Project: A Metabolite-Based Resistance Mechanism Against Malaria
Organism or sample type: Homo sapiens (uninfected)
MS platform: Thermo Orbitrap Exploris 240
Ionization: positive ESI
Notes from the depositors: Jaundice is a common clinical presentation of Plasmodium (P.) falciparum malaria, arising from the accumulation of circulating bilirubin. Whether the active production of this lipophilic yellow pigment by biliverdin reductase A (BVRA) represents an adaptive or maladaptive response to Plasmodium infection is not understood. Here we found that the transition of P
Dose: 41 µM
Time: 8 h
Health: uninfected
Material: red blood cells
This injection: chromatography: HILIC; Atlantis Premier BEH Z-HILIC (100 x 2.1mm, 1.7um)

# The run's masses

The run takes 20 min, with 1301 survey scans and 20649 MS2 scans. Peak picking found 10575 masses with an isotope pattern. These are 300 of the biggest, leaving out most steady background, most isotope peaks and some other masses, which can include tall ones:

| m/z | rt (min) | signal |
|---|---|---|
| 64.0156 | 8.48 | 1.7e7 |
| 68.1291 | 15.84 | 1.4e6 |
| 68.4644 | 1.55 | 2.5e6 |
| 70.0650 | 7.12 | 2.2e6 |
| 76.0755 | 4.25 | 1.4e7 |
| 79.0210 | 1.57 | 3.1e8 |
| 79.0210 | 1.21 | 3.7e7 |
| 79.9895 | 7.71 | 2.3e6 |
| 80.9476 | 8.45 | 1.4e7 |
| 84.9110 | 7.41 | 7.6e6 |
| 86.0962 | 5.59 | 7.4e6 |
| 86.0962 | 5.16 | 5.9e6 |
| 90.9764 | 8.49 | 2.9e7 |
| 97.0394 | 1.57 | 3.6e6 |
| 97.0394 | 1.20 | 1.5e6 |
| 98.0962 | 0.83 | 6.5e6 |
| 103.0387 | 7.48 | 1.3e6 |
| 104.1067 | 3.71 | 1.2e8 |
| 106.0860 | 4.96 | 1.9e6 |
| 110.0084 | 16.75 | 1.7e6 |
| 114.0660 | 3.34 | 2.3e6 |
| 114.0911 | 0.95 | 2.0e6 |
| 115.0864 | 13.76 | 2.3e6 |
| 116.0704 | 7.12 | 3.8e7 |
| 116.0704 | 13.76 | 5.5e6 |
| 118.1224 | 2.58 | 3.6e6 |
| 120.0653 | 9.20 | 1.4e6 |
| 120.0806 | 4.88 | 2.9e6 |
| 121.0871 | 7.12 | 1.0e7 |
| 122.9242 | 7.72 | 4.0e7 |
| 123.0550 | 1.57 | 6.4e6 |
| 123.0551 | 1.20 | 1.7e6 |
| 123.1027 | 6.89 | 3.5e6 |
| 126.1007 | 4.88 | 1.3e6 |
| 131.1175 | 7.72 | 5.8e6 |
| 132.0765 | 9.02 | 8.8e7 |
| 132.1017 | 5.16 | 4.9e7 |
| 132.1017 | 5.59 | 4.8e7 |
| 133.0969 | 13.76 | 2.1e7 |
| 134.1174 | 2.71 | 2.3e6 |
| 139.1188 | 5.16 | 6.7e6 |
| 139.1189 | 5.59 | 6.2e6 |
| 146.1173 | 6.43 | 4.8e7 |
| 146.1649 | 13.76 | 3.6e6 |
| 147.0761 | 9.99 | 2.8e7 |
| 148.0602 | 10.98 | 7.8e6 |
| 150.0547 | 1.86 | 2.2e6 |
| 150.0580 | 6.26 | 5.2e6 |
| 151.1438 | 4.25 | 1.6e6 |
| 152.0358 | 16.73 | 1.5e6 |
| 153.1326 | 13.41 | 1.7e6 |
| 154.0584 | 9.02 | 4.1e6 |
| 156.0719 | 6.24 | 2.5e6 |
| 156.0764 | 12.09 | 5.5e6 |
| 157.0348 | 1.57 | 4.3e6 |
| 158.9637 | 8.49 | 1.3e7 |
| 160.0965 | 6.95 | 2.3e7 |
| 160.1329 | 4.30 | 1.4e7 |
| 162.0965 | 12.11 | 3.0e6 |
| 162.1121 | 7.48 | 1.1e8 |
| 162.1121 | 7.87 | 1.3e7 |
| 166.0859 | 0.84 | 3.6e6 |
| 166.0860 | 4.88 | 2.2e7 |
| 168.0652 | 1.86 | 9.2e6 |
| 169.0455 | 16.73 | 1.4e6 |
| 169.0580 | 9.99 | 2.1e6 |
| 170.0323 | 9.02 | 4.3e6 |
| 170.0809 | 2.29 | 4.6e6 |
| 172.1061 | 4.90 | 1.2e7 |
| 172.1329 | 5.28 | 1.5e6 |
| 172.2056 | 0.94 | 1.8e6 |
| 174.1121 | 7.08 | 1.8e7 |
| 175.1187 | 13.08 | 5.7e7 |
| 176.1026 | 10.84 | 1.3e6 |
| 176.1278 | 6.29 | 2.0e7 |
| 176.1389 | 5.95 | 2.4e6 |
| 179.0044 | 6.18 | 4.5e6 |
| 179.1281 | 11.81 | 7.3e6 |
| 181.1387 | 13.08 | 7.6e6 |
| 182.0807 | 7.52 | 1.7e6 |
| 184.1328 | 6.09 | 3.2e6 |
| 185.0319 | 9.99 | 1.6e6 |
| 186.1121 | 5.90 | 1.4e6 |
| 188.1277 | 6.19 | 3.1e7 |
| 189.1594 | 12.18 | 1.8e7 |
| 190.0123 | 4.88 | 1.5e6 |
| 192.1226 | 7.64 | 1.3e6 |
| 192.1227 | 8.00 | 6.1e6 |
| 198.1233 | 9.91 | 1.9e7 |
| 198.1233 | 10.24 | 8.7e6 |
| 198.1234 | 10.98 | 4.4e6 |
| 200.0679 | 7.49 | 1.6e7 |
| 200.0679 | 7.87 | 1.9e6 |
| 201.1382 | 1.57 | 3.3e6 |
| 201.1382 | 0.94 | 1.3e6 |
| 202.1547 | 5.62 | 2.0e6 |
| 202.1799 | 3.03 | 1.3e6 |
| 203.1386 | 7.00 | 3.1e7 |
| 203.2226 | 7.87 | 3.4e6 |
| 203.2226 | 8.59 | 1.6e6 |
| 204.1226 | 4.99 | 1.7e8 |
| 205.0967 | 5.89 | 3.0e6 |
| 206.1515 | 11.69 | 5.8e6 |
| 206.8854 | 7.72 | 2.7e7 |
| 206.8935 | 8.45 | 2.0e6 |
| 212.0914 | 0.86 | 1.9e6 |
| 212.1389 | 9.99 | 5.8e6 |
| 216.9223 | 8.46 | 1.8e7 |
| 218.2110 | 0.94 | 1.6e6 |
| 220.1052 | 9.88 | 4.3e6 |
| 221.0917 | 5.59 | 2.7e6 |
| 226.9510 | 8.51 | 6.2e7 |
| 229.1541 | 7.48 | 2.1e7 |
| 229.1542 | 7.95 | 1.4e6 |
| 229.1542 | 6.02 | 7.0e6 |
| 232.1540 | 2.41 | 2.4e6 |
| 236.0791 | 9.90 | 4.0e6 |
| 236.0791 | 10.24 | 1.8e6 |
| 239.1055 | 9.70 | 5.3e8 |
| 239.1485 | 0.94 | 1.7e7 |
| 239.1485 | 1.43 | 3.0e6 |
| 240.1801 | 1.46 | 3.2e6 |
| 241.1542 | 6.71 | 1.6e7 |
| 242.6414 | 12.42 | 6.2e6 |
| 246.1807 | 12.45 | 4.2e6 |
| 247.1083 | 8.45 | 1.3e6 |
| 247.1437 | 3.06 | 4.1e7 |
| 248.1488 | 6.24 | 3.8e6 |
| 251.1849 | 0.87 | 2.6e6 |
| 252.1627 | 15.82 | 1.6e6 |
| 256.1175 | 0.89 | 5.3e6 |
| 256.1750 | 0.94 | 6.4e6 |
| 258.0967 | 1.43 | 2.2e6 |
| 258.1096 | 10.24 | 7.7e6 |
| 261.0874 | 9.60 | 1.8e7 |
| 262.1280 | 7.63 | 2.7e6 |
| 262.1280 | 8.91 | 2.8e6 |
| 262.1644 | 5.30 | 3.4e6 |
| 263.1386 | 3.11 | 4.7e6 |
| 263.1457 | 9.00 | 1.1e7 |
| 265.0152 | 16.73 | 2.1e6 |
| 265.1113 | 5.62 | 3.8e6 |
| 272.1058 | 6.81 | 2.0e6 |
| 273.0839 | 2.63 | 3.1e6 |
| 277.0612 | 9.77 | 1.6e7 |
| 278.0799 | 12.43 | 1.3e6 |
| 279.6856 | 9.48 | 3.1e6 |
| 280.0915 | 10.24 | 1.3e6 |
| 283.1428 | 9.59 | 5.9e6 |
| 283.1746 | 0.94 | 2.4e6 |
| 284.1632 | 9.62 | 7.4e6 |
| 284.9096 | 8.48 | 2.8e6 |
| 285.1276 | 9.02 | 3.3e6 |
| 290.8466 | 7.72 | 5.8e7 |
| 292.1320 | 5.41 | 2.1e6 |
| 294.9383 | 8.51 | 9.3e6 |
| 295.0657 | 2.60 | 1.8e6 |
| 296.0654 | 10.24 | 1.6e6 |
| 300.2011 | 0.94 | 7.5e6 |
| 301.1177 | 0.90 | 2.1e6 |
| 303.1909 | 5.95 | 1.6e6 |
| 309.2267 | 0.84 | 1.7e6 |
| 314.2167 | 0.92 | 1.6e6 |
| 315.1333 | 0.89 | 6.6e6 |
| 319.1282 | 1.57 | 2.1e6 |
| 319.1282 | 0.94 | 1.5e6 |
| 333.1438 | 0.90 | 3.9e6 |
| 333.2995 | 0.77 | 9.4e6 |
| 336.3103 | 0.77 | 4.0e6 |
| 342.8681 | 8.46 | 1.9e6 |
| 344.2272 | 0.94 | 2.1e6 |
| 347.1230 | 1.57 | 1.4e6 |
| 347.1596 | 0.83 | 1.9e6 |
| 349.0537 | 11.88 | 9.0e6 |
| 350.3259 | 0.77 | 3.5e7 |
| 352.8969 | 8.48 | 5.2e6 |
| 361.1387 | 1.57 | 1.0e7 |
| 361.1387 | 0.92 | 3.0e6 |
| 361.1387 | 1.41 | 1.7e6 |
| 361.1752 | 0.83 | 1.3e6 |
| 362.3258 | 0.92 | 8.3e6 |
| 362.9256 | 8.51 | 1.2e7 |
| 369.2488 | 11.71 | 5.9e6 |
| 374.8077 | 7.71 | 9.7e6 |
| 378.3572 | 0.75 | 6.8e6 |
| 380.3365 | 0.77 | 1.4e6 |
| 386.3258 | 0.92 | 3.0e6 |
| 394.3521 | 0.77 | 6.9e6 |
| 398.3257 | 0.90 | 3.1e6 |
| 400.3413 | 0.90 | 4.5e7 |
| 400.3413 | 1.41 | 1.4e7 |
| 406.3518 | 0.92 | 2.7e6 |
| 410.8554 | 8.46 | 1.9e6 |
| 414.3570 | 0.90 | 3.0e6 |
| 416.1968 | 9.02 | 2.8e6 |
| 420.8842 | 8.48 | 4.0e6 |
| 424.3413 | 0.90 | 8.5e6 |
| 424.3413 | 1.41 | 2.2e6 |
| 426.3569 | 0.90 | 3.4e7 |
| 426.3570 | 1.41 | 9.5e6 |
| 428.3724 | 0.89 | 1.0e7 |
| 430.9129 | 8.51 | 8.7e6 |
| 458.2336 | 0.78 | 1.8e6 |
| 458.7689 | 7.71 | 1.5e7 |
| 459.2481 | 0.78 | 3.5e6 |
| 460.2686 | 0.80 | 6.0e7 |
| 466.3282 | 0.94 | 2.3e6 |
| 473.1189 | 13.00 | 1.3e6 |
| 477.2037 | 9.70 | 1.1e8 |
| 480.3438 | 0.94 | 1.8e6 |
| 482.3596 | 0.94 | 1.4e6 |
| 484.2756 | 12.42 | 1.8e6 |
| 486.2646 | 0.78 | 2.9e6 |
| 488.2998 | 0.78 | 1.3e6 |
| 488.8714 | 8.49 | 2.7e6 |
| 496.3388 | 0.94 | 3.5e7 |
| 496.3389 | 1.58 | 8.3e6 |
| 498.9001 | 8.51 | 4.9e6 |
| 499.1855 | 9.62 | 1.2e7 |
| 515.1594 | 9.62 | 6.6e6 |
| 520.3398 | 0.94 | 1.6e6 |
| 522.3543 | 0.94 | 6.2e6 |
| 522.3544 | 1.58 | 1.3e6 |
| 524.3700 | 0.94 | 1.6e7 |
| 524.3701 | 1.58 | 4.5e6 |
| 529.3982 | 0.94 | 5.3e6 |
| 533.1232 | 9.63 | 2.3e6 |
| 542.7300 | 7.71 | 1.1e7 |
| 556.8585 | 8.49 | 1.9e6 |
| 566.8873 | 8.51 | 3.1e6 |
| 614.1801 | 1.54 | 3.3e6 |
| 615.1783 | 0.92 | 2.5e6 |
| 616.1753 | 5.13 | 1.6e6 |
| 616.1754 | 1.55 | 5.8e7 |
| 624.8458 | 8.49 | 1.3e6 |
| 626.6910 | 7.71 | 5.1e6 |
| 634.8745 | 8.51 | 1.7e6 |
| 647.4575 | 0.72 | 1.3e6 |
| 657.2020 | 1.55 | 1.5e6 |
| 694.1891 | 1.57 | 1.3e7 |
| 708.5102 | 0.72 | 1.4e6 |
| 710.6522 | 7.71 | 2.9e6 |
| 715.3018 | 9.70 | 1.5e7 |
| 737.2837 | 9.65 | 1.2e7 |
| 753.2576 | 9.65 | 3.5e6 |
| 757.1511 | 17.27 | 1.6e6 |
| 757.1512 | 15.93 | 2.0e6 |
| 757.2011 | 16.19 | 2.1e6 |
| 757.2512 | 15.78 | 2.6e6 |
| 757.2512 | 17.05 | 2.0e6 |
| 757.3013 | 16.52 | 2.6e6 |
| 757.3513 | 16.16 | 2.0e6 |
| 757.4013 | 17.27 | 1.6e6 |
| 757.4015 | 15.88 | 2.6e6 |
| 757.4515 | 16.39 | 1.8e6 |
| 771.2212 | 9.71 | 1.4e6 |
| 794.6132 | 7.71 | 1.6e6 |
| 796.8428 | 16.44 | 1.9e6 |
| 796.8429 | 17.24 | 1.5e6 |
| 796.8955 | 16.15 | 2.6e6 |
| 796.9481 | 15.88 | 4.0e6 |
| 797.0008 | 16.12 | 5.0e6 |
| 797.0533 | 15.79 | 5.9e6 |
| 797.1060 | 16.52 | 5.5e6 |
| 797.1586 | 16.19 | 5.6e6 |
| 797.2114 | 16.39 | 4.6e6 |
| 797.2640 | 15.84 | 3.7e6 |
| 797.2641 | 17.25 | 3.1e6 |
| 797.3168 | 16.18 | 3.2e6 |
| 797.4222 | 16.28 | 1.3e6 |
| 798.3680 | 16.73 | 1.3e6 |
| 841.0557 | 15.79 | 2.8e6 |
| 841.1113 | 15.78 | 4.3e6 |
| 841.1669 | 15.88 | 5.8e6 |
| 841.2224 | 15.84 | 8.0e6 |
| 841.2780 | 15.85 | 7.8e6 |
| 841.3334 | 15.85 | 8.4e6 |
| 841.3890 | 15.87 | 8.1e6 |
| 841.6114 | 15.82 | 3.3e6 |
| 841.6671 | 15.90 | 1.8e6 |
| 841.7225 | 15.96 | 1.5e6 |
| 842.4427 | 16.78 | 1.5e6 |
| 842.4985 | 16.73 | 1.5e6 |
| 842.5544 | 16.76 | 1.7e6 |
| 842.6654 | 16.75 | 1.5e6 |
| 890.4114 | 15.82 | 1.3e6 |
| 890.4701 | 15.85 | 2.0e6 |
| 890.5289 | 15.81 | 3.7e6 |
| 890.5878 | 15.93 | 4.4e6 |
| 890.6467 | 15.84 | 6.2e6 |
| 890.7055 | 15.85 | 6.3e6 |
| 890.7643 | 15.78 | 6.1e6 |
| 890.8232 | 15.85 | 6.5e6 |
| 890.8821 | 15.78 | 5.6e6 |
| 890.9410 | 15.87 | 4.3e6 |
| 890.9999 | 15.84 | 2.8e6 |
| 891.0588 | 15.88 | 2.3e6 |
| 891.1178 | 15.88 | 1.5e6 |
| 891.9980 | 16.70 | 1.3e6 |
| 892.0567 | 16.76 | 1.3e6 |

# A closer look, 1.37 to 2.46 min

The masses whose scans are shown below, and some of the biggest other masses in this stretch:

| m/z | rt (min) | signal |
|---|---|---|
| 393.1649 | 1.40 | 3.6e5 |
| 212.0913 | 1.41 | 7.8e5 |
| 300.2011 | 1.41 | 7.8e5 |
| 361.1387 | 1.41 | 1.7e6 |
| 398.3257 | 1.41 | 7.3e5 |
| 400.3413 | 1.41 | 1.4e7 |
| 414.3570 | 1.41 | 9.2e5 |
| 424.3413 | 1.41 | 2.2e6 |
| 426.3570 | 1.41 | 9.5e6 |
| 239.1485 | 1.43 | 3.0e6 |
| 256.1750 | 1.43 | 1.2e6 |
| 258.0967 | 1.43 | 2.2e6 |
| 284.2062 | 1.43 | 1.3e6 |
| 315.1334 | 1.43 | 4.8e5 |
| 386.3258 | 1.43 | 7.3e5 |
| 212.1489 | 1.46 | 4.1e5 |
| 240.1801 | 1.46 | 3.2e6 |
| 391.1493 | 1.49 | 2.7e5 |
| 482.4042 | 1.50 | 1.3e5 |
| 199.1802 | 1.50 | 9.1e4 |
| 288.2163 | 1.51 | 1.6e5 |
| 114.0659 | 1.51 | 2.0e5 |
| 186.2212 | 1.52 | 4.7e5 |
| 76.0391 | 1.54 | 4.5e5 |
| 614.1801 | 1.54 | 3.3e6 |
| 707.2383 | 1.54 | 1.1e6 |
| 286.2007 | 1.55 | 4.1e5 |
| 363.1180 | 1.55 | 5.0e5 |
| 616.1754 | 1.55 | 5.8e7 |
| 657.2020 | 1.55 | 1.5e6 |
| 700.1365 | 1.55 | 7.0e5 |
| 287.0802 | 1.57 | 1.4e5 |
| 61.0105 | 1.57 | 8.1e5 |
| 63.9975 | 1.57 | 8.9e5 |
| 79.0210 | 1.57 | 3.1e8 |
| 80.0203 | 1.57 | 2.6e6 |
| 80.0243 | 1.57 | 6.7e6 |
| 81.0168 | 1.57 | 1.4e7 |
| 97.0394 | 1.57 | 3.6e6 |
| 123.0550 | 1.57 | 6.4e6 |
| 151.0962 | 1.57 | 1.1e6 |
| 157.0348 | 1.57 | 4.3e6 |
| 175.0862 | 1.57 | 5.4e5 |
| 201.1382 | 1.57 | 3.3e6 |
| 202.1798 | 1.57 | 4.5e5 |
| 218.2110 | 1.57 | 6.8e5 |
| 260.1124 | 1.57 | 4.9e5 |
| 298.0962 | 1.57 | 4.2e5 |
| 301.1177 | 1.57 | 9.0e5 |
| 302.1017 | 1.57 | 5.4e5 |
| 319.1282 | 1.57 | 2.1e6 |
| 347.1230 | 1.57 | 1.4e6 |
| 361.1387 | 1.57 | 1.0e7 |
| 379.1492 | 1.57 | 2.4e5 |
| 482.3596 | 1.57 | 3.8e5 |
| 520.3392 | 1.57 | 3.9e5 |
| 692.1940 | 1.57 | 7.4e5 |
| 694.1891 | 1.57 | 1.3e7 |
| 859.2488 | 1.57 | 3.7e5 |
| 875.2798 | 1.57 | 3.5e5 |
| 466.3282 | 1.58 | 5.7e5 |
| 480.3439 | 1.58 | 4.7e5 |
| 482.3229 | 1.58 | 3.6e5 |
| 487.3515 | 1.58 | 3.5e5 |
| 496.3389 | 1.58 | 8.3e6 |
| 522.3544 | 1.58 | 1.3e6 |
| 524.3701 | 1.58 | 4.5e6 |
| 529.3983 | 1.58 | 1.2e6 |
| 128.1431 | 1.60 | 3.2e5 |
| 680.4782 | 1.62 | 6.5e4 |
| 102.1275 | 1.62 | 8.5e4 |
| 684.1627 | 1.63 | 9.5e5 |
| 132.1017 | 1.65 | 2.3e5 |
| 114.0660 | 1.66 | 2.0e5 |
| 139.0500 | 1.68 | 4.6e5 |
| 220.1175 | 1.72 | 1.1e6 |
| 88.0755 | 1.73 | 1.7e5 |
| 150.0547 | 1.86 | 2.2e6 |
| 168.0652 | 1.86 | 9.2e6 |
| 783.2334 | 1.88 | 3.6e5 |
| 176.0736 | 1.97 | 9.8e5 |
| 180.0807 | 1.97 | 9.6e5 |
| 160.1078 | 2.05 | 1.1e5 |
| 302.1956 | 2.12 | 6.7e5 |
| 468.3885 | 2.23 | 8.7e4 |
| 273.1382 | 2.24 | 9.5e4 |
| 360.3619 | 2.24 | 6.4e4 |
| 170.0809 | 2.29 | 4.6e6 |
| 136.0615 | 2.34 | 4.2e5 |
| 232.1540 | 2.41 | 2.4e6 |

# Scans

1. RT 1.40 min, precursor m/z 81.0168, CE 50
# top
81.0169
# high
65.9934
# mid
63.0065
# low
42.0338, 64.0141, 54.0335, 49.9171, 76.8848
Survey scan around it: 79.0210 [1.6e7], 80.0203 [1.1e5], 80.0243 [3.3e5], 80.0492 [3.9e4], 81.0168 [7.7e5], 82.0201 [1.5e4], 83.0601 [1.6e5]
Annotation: Mass differences fit H2O to 63.0065. By mass alone: 42.0338 C2H4N+. No confident formula. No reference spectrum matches.

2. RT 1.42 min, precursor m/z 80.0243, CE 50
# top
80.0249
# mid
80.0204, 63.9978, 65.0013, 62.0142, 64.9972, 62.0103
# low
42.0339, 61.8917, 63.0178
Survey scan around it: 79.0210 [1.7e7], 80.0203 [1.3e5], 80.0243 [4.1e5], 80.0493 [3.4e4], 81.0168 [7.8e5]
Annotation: Composition C2H7OS+; not identified further. What was isolated is the M+1 isotope of that ion.

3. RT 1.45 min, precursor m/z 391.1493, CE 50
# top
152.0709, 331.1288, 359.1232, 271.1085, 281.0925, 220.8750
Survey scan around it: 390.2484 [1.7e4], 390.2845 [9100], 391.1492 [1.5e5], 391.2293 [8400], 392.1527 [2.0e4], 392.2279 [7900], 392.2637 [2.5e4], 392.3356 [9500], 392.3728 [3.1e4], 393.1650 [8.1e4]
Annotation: Ion C19H23N2O7+, likely [M+H]+ of C19H22N2O7; structure open.
Annotated peaks: 152.0709 C8H10NO2+; 281.0925 C16H13N2O3+; 331.1288 C17H19N2O5+; 359.1232 C18H19N2O6+

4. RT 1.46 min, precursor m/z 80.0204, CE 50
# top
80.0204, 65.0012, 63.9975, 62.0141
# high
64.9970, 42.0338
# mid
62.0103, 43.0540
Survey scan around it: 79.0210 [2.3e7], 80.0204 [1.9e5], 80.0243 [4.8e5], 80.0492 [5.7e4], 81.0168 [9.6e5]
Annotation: No confident formula. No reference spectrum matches. The spectrum may be mixed.

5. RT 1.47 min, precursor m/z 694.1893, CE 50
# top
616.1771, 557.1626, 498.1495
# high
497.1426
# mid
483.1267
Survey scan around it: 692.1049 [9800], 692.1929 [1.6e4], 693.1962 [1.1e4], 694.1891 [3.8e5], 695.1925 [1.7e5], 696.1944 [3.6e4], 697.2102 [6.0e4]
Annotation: Tentative formulas, best first: C31H37NO15P+, score 0.28. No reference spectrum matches.

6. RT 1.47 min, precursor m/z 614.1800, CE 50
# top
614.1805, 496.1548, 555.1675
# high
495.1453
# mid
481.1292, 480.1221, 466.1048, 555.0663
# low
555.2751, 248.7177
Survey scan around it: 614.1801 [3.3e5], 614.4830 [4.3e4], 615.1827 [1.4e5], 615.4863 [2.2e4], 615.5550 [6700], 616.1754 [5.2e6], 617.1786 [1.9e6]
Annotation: [2M+NH4]+ of C11H14N4O4S; best candidate, uncertain: 5'-Methylthioinosine, CSCC1OC(n2cnc3c(=O)[nH]cnc32)C(O)C1O. Another ion of the same compound would help confirm this.

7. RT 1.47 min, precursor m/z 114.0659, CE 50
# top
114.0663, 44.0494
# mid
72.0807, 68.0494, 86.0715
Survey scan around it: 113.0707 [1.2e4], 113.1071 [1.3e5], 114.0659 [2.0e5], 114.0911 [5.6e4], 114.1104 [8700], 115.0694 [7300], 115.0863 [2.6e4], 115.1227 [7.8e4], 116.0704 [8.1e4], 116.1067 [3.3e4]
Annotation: [M+H]+ of C4H7N3O, probably Creatinine, CN1CC(=O)NC1=N. Likely class: Carboxylic acids and derivatives.
Annotated peaks: 44.0494 C2H6N+; 86.0715 C3H8N3+; 114.0663 C4H8N3O+ precursor
Ranked candidates for C4H7N3O [M+H]+: 0.86 Creatinine, CN1CC(=O)NC1=N; 0.14 not listed

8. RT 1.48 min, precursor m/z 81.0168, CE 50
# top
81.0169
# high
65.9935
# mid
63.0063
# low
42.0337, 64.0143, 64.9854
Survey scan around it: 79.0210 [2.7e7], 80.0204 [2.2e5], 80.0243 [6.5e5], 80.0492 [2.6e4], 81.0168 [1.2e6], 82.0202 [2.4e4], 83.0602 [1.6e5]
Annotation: Mass differences fit H2O to 63.0063. By mass alone: 42.0337 C2H4N+. No confident formula. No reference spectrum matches.

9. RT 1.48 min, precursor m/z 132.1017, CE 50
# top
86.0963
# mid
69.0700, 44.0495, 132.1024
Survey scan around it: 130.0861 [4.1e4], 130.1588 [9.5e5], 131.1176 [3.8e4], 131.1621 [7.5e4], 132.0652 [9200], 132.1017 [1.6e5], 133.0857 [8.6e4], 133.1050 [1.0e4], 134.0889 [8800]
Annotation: [M+H]+ of C6H13NO2; probably Leucine, CC(C)CC(N)C(=O)O or a near isomer.
Annotated peaks: 44.0495 C2H6N+; 69.0700 C5H9+; 86.0963 C5H12N+; 132.1024 C6H14NO2+ precursor

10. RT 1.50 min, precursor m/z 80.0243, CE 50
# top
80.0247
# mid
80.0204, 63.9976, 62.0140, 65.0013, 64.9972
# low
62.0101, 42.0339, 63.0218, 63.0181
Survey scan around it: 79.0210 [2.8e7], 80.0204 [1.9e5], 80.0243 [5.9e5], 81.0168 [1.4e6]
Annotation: Composition C2H7OS+; not identified further. What was isolated is the M+1 isotope of that ion.

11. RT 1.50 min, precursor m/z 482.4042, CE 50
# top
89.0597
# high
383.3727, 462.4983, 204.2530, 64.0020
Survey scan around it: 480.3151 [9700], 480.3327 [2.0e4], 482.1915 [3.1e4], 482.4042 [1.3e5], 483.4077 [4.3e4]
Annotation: Ion C25H56NO7+, likely [M+NH4]+ of C25H52O7; structure open. This scan alone may not settle the call.
Ranked candidates for C25H52O7 [M+NH4]+: 0.46 CCCCCCCCCCCCCOCCOCCOCCOCCOCCOCCO; 0.03 CC(C)CCCCCCCCCCOCCOCCOCCOCCOCCOCCO; 0.51 not listed

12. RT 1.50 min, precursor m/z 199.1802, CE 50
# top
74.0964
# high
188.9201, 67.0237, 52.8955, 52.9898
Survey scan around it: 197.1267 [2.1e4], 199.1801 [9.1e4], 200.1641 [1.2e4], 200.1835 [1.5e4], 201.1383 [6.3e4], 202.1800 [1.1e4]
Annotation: Tentative composition C11H23N2O+. Some main peaks are unassigned, so the spectrum may be mixed.

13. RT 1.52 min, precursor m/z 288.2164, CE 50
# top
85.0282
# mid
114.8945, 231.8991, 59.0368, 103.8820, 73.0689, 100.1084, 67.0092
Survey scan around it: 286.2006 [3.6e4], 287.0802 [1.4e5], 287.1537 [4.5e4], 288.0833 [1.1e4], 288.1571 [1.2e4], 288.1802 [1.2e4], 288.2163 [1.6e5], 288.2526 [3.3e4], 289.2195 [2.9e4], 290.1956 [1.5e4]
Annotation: Composition C15H30NO4+; not identified further.
Annotated peaks: 85.0282 C4H5O2+

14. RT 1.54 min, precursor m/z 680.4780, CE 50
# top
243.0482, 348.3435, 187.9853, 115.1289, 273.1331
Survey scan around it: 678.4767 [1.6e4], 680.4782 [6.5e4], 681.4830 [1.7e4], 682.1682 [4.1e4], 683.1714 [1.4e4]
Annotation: Tentative composition C42H67NO4P+. Another ion of the same compound would help confirm this. Some main peaks are unassigned, so the spectrum may be mixed.

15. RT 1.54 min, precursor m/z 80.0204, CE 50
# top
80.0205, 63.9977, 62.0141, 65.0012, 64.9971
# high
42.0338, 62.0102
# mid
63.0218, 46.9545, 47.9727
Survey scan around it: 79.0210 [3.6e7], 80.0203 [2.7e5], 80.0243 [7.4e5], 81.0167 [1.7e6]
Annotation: No confident formula. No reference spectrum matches. The spectrum may be mixed.

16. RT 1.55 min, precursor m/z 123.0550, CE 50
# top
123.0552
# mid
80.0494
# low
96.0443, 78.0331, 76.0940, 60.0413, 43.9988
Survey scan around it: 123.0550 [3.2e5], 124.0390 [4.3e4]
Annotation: [M+H]+ of C6H6N2O; probably Nicotinamide, NC(=O)c1cccnc1 or a near isomer.
Annotated peaks: 78.0331 C5H4N+; 80.0494 C5H6N+; 96.0443 C5H6NO+; 123.0552 C6H7N2O+ precursor
Ranked candidates for C6H6N2O [M+H]+: 0.44 Nicotinamide, NC(=O)c1cccnc1; 0.56 not listed

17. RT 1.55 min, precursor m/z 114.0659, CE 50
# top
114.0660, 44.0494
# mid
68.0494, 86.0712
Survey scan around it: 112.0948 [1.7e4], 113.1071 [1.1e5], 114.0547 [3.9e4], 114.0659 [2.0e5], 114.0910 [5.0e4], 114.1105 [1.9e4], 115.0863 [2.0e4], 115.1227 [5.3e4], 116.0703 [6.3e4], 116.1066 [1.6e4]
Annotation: [M+H]+ of C4H7N3O, probably Creatinine, CN1CC(=O)NC1=N.
Annotated peaks: 44.0494 C2H6N+; 86.0712 C3H8N3+; 114.0660 C4H8N3O+ precursor
Ranked candidates for C4H7N3O [M+H]+: 0.84 Creatinine, CN1CC(=O)NC1=N; 0.16 not listed

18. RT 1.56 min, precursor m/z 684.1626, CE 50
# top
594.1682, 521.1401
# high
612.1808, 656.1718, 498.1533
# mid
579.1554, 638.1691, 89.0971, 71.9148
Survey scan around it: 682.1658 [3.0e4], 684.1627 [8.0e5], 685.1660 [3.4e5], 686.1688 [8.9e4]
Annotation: Tentative formulas, best first: C40H28N3NaO5P+, score 0.10. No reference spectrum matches.

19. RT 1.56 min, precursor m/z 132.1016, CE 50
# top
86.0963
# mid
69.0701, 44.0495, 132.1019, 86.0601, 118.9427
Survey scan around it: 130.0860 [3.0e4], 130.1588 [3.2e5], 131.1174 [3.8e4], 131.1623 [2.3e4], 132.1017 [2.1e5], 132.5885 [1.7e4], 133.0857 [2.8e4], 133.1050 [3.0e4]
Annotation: [M+H]+ of C6H13NO2; probably Leucine, CC(C)CC(N)C(=O)O or a near isomer.
Annotated peaks: 44.0495 C2H6N+; 69.0701 C5H9+; 86.0601 C4H8NO+; 86.0963 C5H12N+; 132.1019 C6H14NO2+ precursor

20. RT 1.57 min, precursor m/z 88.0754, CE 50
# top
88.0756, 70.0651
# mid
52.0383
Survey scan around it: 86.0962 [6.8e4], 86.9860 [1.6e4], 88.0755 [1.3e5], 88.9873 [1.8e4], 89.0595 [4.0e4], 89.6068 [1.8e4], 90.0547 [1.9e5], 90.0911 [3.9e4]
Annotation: Ion C4H10NO+, likely [M+H]+ of C4H9NO; structure open. This scan alone may not settle the call.
Annotated peaks: 70.0651 C4H8N+; 88.0756 C4H10NO+ precursor
Ranked candidates for C4H9NO [M+H]+: 0.29 2-(1-Aziridinyl)ethanol, OCCN1CC1; 0.71 not listed

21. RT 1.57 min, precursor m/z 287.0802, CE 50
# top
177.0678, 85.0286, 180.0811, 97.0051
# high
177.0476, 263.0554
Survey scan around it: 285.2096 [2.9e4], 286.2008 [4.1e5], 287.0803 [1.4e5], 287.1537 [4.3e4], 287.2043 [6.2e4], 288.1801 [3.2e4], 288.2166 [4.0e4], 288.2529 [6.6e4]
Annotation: [M+H]+ of C9H20O6P2; best candidate, uncertain: CCC1(COP(C)(=O)OC)COP(C)(=O)OC1. This scan alone may not settle the call.
Annotated peaks: 85.0286 C4H5O2+; 97.0051 CH6O3P+; 177.0678 C7H14O3P+
Ranked candidates for C9H20O6P2 [M+H]+: 0.66 CCC1(COP(C)(=O)OC)COP(C)(=O)OC1; 0.34 not listed

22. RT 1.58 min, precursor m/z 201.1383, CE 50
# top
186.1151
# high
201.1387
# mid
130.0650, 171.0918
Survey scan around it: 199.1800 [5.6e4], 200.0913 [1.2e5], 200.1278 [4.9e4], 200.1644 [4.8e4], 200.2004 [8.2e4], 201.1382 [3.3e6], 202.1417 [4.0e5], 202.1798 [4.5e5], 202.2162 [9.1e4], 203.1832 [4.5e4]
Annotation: Ion C13H17N2+, likely [M+H]+ of C13H16N2; structure open.
Annotated peaks: 130.0650 C9H8N+; 171.0918 C11H11N2+; 186.1151 C12H14N2+•; 201.1387 C13H17N2+ precursor

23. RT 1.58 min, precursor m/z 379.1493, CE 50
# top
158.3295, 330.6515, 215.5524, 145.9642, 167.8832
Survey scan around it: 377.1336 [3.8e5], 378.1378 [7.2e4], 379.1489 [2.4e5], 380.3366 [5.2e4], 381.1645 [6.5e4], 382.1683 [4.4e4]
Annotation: Tentative composition C18H23N2O7+. Another ion of the same compound would help confirm this. Some main peaks are unassigned, so the spectrum may be mixed.

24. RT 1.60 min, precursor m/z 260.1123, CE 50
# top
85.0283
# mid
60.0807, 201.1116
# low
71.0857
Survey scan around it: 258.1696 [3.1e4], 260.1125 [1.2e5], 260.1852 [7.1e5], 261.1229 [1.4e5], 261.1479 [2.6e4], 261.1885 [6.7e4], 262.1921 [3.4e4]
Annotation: Composition C11H18NO6+; not identified further.
Annotated peaks: 60.0807 C3H10N+; 85.0283 C4H5O2+; 201.1116 C10H17O4+

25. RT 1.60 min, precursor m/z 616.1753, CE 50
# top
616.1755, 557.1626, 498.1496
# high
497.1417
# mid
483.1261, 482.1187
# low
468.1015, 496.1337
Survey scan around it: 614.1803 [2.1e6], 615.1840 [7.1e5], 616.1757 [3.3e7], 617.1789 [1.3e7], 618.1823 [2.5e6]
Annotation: Tentative formulas, best first: C24H36NNaO14P+, score 0.31. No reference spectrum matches.

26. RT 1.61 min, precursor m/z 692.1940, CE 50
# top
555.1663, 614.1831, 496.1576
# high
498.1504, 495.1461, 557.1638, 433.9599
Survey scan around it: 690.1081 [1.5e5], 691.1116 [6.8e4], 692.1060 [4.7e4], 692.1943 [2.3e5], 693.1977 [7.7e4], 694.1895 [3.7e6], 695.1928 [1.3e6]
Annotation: Tentative formulas, best first: C30H39KNO15+, score 0.50; C28H39NO17P+, score 0.48. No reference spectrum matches.

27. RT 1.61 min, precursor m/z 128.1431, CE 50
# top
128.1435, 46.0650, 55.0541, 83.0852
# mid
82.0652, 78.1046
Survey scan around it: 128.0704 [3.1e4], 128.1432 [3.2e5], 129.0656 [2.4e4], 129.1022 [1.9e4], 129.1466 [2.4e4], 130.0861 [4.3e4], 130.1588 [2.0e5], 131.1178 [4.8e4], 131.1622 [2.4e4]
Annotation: Composition C8H18N+; not identified further.
Annotated peaks: 46.0650 C2H8N+; 55.0541 C4H7+; 83.0852 C6H11+; 128.1435 C8H18N+ precursor

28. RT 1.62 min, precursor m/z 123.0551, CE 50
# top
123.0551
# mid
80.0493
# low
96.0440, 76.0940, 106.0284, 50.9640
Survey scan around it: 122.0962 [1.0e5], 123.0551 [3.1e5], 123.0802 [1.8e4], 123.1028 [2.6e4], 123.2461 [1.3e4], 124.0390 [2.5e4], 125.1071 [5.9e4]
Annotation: [M+H]+ of C6H6N2O, probably Nicotinamide, NC(=O)c1cccnc1.
Annotated peaks: 80.0493 C5H6N+; 96.0440 C5H6NO+; 106.0284 C6H4NO+; 123.0551 C6H7N2O+ precursor
Ranked candidates for C6H6N2O [M+H]+: 0.90 Nicotinamide, NC(=O)c1cccnc1; 0.10 not listed

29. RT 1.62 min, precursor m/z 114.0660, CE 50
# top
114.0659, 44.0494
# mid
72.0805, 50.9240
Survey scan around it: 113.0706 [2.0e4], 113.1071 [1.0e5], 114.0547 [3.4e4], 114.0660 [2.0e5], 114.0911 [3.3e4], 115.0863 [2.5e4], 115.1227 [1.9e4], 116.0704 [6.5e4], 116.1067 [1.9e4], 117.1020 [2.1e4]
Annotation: Ion C4H8N3O+, likely [M+H]+ of C4H7N3O; structure open.
Annotated peaks: 44.0494 C2H6N+; 114.0659 C4H8N3O+ precursor
Ranked candidates for C4H7N3O [M+H]+: 0.37 Creatinine, CN1CC(=O)NC1=N; 0.63 not listed

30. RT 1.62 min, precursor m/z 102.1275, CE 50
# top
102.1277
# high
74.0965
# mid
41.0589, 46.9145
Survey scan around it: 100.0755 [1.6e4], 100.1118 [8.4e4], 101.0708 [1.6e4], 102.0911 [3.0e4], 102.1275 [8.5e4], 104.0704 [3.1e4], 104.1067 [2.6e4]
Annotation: Ion C6H16N+, likely [M+H]+ of C6H15N; structure open.
Annotated peaks: 74.0965 C4H12N+; 102.1277 C6H16N+ precursor
Ranked candidates for C6H15N [M+H]+: 0.50 Triethylamine, CCN(CC)CC; 0.10 hexylamine, CCCCCCN; 0.40 not listed

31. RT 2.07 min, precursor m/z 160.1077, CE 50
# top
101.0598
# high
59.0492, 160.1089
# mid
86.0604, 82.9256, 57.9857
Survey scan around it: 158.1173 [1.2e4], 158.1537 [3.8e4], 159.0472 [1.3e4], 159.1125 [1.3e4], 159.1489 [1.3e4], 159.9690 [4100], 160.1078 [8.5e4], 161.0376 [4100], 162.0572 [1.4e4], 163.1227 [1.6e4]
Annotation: Ion C6H14N3O2+, likely [M+H]+ of C6H13N3O2; structure open.
Annotated peaks: 59.0492 C3H7O+; 86.0604 C4H8NO+; 101.0598 C5H9O2+; 160.1089 C6H14N3O2+ precursor
Ranked candidates for C6H13N3O2 [M+H]+: 0.29 Guanidinobutyric acid methyl ester, COC(=O)CCCNC(=N)N; 0.04 delta-guanidinovaleric acid, N=C(N)NCCCCC(=O)O; 0.67 not listed

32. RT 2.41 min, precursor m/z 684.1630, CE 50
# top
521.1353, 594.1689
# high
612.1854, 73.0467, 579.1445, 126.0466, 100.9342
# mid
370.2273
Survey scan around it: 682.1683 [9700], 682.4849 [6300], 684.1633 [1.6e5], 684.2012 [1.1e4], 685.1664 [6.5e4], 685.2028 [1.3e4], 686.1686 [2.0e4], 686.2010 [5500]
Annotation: Tentative formulas, best first: C20H41NNaO19P2+, score 0.24. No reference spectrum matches.

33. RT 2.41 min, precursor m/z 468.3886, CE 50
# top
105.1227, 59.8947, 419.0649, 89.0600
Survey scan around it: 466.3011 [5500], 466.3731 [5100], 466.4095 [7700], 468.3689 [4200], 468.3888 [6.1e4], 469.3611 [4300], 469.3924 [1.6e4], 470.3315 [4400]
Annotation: Tentative composition C24H54NO7+. This scan alone may not settle the call. Some main peaks are unassigned, so the spectrum may be mixed.

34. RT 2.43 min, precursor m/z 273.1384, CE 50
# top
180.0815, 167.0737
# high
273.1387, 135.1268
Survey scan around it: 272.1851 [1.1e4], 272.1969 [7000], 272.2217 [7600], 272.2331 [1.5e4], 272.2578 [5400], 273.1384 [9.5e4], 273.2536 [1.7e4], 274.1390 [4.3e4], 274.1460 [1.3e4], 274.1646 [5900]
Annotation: Composition C19H17N2+; not identified further. This scan alone may not settle the call.
Annotated peaks: 167.0737 C12H9N+•; 180.0815 C13H10N+; 273.1387 C19H17N2+ precursor
Ranked candidates for C19H16N2 [M+H]+: 0.07 9-(2-pyridin-2-ylethyl)carbazole, c1ccc(CCn2c3ccccc3c3ccccc32)nc1; 0.05 9-(2-pyridin-4-ylethyl)carbazole, c1ccc2c(c1)c1ccccc1n2CCc1ccncc1; 0.88 not listed

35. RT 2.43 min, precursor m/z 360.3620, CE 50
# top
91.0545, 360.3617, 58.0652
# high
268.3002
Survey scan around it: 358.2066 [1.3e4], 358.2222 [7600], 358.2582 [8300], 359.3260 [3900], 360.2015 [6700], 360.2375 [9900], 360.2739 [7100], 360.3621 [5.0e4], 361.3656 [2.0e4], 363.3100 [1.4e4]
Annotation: Tentatively Cetalkonium, CCCCCCCCCCCCCCCC[N+](C)(C)Cc1ccccc1 or a related isomer (C25H46N, [M]+).
Annotated peaks: 58.0652 C3H8N+; 91.0545 C7H7+; 268.3002 C18H38N+; 360.3617 C25H46N+ precursor

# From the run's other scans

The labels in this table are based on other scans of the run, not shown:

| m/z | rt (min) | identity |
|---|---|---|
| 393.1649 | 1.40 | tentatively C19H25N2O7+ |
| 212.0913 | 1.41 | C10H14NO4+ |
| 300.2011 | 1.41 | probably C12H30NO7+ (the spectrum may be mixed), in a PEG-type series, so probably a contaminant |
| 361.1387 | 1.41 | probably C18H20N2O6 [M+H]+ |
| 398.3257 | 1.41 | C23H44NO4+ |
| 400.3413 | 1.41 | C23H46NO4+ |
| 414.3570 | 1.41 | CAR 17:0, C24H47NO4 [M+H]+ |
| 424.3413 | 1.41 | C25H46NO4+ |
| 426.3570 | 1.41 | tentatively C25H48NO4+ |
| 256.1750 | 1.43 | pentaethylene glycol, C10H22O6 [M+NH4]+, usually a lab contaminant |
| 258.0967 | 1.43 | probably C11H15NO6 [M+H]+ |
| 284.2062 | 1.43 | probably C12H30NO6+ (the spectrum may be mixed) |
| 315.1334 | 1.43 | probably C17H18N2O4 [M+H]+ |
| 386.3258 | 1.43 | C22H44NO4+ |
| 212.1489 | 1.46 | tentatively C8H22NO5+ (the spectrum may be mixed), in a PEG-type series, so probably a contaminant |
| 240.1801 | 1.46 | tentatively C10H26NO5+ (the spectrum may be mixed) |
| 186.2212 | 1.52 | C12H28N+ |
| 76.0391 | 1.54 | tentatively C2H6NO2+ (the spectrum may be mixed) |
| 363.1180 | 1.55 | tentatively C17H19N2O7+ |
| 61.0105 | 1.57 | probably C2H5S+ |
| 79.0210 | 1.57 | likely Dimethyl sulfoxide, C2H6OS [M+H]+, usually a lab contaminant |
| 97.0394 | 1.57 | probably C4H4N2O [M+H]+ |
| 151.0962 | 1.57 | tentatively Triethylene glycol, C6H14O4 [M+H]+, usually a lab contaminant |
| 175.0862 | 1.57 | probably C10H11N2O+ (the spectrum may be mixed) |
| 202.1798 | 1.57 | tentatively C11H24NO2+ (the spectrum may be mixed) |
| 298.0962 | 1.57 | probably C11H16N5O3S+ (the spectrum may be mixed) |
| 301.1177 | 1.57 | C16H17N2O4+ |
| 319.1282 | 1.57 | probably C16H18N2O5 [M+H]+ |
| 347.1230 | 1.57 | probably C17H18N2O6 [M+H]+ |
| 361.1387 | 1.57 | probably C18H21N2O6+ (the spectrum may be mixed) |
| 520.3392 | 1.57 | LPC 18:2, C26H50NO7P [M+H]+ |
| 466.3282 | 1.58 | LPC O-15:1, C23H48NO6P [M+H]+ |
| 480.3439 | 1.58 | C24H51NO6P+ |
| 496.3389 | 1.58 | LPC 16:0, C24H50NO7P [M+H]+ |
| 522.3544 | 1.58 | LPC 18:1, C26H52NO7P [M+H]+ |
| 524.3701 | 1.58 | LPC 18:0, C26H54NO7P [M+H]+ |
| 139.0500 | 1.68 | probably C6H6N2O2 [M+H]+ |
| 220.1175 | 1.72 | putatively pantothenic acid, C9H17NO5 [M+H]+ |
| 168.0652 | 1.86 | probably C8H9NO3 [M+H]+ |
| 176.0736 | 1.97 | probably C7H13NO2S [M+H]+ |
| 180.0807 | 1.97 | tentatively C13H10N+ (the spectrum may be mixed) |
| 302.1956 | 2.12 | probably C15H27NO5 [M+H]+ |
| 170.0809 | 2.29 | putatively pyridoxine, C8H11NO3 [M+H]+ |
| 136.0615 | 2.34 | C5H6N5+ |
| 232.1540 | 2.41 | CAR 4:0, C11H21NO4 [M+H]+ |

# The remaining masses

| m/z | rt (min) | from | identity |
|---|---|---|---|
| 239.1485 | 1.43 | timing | probably [M+H]+ of the molecule that gives 256.1750 (pentaethylene glycol), usually a lab contaminant |
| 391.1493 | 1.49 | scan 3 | probably C19H22N2O7 [M+H]+ |
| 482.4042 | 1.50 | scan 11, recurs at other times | probably C25H52O7 [M+NH4]+ (perhaps background, or a peak's tail) |
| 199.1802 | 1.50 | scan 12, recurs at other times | tentatively C11H23N2O+ (the spectrum may be mixed) (perhaps background, or a peak's tail) |
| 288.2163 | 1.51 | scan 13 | C15H30NO4+ |
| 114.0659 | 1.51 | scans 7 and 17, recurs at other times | likely Creatinine, C4H7N3O [M+H]+ (perhaps background, or a peak's tail) |
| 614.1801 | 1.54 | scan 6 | tentatively 5'-Methylthioinosine, C11H14N4O4S [2M+NH4]+ |
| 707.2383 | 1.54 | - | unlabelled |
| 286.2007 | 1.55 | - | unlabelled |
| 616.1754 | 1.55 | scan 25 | unlabelled |
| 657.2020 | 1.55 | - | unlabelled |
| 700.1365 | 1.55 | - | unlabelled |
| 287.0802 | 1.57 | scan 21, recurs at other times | tentatively CCC1(COP(C)(=O)OC)COP(C)(=O)OC1, C9H20O6P2 [M+H]+, usually a lab contaminant (perhaps background, or a peak's tail) |
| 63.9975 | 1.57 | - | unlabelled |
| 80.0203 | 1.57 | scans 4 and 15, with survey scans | probably an isotope peak of 79.0210 |
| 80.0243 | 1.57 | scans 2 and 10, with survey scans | probably an isotope peak of 79.0210 |
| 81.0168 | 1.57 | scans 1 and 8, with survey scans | probably an isotope peak of 79.0210 |
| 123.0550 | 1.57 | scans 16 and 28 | likely Nicotinamide or an isomer, C6H6N2O [M+H]+ |
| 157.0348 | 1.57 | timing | probably [2M+H]+ of the molecule that gives 79.0210 (likely Dimethyl sulfoxide), usually a lab contaminant |
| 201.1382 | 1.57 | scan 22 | probably C13H16N2 [M+H]+ |
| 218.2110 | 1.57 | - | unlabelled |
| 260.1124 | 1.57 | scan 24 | C11H18NO6+ |
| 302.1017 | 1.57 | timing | probably [M+H-NH3]+ of the molecule that gives 319.1282 (C16H18N2O5) |
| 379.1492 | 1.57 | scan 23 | tentatively C18H23N2O7+ (the spectrum may be mixed) |
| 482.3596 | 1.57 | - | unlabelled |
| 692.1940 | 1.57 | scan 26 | unlabelled |
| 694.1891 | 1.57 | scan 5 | unlabelled |
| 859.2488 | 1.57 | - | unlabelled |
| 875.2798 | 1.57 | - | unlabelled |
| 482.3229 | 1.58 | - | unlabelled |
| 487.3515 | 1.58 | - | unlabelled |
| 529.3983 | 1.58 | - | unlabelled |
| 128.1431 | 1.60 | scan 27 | C8H18N+ |
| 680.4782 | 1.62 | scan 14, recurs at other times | tentatively C42H67NO4P+ (the spectrum may be mixed) (perhaps background, or a peak's tail) |
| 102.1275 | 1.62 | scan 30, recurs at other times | probably C6H15N [M+H]+ (perhaps background, or a peak's tail) |
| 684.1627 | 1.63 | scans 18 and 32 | unlabelled |
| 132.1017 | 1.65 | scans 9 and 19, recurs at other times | likely Leucine or an isomer, C6H13NO2 [M+H]+ (perhaps background, or a peak's tail) |
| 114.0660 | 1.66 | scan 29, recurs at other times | probably C4H7N3O [M+H]+ (perhaps background, or a peak's tail) |
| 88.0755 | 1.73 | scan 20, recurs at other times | probably C4H9NO [M+H]+ (perhaps background, or a peak's tail) |
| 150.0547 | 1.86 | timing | probably [M+H-H2O]+ of the molecule that gives 168.0652 (C8H9NO3) |
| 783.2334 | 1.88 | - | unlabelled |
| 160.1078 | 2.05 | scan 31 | probably C6H13N3O2 [M+H]+ |
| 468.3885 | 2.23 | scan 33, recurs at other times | tentatively C24H54NO7+ (the spectrum may be mixed) (perhaps background, or a peak's tail) |
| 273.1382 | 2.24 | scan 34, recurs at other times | probably C19H17N2+ (perhaps background, or a peak's tail) |
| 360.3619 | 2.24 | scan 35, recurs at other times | tentatively Cetalkonium or an isomer, C25H46N [M]+, usually a lab contaminant (perhaps background, or a peak's tail) |

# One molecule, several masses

- At 1.43 min, 2 masses probably come from one molecule, pentaethylene glycol (C10H22O6), usually a lab contaminant: 256.1750 [M+NH4]+ and 239.1485 [M+H]+.
- At 1.57 min, 2 masses probably come from one molecule, likely Dimethyl sulfoxide (C2H6OS), usually a lab contaminant: 79.0210 [M+H]+ and 157.0348 [2M+H]+.
- At 1.57 min, 2 masses probably come from one molecule, C16H18N2O5: 319.1282 [M+H]+ and 302.1017 [M+H-NH3]+.
- At 1.86 min, 2 masses probably come from one molecule, C8H9NO3: 168.0652 [M+H]+ and 150.0547 [M+H-H2O]+.